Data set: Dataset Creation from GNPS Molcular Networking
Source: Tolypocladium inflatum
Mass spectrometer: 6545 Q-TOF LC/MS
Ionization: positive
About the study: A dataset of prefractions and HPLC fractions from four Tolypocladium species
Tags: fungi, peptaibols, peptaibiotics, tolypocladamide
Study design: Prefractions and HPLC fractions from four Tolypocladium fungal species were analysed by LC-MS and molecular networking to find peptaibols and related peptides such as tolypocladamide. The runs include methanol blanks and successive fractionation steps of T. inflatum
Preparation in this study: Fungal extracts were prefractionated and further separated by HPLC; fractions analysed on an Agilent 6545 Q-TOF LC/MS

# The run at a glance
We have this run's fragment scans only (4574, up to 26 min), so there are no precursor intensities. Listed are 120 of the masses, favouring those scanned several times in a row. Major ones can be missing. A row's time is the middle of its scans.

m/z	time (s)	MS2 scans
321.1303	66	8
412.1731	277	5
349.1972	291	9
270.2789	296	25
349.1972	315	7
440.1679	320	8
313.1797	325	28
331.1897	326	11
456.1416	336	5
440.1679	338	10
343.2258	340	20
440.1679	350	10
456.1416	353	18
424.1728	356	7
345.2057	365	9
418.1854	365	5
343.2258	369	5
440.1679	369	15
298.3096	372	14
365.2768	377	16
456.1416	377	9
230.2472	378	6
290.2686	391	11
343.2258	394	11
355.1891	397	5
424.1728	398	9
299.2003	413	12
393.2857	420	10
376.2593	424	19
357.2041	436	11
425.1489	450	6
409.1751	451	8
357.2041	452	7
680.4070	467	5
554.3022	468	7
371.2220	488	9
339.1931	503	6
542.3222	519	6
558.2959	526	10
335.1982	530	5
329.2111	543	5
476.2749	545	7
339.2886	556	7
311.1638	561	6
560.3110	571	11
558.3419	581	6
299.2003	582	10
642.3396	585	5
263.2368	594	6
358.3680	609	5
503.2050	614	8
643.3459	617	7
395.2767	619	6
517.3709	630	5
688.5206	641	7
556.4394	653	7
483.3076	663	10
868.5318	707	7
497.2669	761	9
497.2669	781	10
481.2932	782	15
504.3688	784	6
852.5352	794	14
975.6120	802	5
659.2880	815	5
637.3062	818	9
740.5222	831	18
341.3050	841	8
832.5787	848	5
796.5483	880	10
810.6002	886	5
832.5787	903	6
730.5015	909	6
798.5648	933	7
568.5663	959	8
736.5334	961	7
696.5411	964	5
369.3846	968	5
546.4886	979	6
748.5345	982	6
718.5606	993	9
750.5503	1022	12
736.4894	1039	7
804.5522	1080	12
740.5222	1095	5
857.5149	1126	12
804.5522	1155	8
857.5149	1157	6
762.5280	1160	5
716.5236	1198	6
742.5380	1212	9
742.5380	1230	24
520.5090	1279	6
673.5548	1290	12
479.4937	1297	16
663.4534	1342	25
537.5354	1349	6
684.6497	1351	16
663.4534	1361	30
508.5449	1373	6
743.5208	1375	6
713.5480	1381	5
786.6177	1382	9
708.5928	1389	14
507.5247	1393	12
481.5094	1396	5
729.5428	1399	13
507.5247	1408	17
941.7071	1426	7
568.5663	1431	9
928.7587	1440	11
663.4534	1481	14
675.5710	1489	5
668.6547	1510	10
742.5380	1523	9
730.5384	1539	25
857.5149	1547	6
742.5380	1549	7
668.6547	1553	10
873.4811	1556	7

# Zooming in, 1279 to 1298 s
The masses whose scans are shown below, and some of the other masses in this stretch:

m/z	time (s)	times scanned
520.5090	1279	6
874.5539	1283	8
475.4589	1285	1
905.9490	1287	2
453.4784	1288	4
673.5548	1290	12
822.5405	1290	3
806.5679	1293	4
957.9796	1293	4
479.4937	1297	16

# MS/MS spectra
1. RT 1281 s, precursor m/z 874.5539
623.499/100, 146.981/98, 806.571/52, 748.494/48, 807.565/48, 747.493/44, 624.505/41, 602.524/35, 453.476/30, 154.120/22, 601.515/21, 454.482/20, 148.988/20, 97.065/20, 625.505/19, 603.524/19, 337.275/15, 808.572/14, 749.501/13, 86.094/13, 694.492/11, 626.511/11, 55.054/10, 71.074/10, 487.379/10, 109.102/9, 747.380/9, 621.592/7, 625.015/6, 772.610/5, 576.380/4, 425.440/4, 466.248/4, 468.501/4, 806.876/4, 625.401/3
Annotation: Neutral losses: C6H12O6 to 694.492. Small ions: 97.065 C6H9O+.

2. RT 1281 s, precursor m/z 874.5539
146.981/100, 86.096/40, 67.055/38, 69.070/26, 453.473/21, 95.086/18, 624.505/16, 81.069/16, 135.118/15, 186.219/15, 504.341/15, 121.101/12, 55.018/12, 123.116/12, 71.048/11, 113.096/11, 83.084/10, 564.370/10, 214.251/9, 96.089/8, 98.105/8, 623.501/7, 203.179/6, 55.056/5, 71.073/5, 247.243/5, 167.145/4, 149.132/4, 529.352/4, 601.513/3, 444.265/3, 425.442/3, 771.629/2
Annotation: Small ions: 113.096 C7H13O+, 95.086 C7H11+, 86.096 C5H12N+, 69.070 C5H9+, 67.055 C5H7+, 55.018 C3H3O+. Possible markers: 86.096 (leucine or isoleucine immonium).

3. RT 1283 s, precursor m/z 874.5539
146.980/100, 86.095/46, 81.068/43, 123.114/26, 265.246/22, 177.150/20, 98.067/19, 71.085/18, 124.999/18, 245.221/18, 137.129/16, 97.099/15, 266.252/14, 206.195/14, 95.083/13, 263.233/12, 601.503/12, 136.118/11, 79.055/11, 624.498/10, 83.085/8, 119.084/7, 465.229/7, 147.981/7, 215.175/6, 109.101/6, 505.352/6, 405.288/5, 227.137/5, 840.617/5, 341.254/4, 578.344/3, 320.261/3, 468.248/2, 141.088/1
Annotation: Small ions: 109.101 C8H13+, 71.085 C5H11+.

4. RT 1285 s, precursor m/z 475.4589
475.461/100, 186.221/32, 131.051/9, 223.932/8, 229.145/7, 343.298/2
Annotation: Ion C29H60N2NaO+, likely [M+Na]+ of C29H60N2O; structure open. Another ion of the same compound would help confirm this.
Assigned peaks: 186.221 C12H28N+; 475.461 precursor

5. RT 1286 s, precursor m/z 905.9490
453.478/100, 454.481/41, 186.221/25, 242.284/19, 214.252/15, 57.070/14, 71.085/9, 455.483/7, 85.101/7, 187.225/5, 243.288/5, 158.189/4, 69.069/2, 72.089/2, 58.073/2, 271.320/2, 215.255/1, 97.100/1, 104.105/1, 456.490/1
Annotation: Appears at about the same time as scan 4, and together they fit one molecule, C29H60N2O, as [M+Na]+ there and [2M+H]+ here. The ion is then C58H121N4O2+.
Assigned peaks: 57.070 C4H9+; 71.085 C5H11+; 85.101 C6H13+; 158.189 C10H24N+; 186.221 C12H28N+; 214.252 C14H32N+; 242.284 C16H36N+; 453.478 C29H61N2O+

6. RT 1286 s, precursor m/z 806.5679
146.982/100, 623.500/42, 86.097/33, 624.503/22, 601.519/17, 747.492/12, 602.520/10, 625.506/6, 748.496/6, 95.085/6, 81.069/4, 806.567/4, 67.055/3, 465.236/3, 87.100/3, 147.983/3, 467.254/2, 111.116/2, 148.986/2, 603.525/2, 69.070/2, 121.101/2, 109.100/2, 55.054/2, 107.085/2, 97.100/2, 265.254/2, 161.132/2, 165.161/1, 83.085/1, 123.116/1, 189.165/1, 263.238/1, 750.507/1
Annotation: Tentative composition C44H82NNaO8P+. Class: Glycerophospholipids.
Assigned peaks: 81.069 C6H9+; 86.097 C5H12N+; 95.085 C7H11+; 146.982 C2H5NaO4P+; 601.519 C39H69O4+; 806.567 precursor

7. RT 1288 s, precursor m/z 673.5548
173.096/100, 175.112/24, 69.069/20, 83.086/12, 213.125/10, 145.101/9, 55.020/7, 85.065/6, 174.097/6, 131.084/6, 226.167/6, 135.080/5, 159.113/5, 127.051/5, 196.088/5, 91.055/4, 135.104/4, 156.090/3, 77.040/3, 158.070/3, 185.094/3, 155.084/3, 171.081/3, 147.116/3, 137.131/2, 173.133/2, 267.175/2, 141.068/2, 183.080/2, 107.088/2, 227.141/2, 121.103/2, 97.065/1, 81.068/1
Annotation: Small ions: 85.065 C5H9O+, 83.086 C6H11+.

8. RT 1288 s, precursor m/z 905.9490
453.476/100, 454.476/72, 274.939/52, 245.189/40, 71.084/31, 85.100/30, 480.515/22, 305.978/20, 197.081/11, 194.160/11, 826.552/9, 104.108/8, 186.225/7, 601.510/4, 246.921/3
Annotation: Comes out with scan 4, and together they fit one molecule, C29H60N2O, as [M+Na]+ there and [2M+H]+ here. That would make the ion C58H121N4O2+.

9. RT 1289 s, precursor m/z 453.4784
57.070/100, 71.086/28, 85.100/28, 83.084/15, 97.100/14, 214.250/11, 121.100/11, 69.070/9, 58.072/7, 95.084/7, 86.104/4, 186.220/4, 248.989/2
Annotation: Comes out with scan 4, and the two masses fit one molecule, C29H60N2O, as [M+Na]+ there and [M+H]+ here. [M+H]+ of C29H60N2O; a weak lead is 1-dodecyl-3-hexadecylurea, CCCCCCCCCCCCCCCCNC(=O)NCCCCCCCCCCCC or something close to it. Class: Organic carbonic acids and derivatives. A better scan would help confirm this.
Assigned peaks: 57.070 C4H9+; 69.070 C5H9+; 71.086 C5H11+; 121.100 C9H13+

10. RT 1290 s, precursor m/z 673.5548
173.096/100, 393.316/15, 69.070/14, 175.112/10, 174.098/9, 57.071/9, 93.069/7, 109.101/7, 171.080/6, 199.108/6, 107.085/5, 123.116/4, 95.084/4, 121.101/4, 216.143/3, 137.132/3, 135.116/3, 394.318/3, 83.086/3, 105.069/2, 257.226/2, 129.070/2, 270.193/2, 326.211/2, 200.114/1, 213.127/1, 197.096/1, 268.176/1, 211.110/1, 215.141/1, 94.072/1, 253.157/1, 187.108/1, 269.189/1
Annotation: Small ions: 109.101 C8H13+, 69.070 C5H9+.

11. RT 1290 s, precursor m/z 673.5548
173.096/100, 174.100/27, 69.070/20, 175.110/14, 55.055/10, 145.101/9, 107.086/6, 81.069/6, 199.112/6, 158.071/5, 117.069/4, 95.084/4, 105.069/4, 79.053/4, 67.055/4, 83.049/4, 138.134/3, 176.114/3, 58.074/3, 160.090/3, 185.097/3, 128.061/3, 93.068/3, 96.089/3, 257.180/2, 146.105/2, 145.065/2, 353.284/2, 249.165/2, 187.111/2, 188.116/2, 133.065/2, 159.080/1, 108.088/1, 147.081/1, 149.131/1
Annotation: Small ions: 107.086 C8H11+, 69.070 C5H9+.

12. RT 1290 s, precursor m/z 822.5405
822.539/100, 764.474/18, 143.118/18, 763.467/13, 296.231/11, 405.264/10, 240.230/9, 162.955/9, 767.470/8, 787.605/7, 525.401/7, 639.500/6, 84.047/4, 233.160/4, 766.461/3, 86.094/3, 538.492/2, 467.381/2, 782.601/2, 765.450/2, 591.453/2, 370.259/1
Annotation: Neutral losses: C3H9N to 763.467. Small ions: 143.118 C7H15N2O+.

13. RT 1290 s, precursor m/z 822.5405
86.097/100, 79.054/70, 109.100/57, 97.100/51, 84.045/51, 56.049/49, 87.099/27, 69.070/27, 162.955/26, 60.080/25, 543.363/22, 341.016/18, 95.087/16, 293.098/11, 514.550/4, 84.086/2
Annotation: Small ions: 86.097 C5H12N+, 79.054 C6H7+, 69.070 C5H9+, 60.080 C3H10N+. Possible markers: 86.097 (leucine or isoleucine immonium).

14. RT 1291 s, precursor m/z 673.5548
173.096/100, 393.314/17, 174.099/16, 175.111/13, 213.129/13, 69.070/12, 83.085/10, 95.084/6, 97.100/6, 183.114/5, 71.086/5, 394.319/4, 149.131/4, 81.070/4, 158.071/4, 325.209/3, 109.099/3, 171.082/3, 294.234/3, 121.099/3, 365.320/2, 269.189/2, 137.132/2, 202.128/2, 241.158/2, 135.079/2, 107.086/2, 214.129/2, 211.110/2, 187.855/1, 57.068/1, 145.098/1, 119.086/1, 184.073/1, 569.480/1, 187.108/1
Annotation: Small ions: 83.085 C6H11+, 69.070 C5H9+.

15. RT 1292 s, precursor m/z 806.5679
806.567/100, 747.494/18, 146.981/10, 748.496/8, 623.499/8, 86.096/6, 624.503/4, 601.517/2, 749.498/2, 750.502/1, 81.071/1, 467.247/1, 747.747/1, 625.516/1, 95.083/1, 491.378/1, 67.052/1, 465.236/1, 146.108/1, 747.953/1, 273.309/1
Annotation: Tentative composition C44H82NNaO8P+. Class: Glycerophospholipids.
Assigned peaks: 81.071 C6H9+; 86.096 C5H12N+; 146.981 C2H5NaO4P+; 601.517 C37H70NaO4+; 747.494 C41H73NaO8P+; 806.567 precursor

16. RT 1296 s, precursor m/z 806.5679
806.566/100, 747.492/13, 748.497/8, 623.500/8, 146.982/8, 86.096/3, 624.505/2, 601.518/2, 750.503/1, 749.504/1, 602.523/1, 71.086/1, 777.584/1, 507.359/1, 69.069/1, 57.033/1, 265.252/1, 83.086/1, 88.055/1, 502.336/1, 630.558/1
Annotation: Tentative composition C44H82NNaO8P+. Class: Glycerophospholipids.
Assigned peaks: 57.033 C3H5O+; 69.069 C5H9+; 71.086 C5H11+; 83.086 C6H11+; 86.096 C5H12N+; 146.982 C2H5NaO4P+; 265.252 C18H33O+; 747.492 C41H73NaO8P+; 806.566 precursor

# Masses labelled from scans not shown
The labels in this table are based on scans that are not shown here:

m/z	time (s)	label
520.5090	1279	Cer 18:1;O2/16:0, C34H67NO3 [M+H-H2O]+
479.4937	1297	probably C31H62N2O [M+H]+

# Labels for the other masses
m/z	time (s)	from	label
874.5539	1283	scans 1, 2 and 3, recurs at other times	unknown (perhaps background, or a peak's tail)
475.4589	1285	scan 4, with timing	probably [M+Na]+ of the molecule that gives 453.4784 (tentatively 1-dodecyl-3-hexadecylurea or an isomer), usually a lab contaminant
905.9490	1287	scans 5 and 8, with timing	probably [2M+H]+ of the molecule that gives 453.4784 (tentatively 1-dodecyl-3-hexadecylurea or an isomer), usually a lab contaminant
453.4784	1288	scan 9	tentatively 1-dodecyl-3-hexadecylurea or an isomer, C29H60N2O [M+H]+, usually a lab contaminant
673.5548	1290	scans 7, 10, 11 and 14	unknown
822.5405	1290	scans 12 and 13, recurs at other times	unknown (perhaps background, or a peak's tail)
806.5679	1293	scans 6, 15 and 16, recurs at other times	tentatively C44H82NNaO8P+ (perhaps background, or a peak's tail)
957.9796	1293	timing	probably [2M+H]+ of the molecule that gives 479.4937 (C31H62N2O)

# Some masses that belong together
- At 1288 s, 3 masses probably come from one molecule, tentatively 1-dodecyl-3-hexadecylurea or an isomer (C29H60N2O), usually a lab contaminant: 453.4784 [M+H]+, 475.4589 [M+Na]+ and 905.9490 [2M+H]+.
- At 1297 s, 2 masses probably come from one molecule, C31H62N2O: 479.4937 [M+H]+ and 957.9796 [2M+H]+.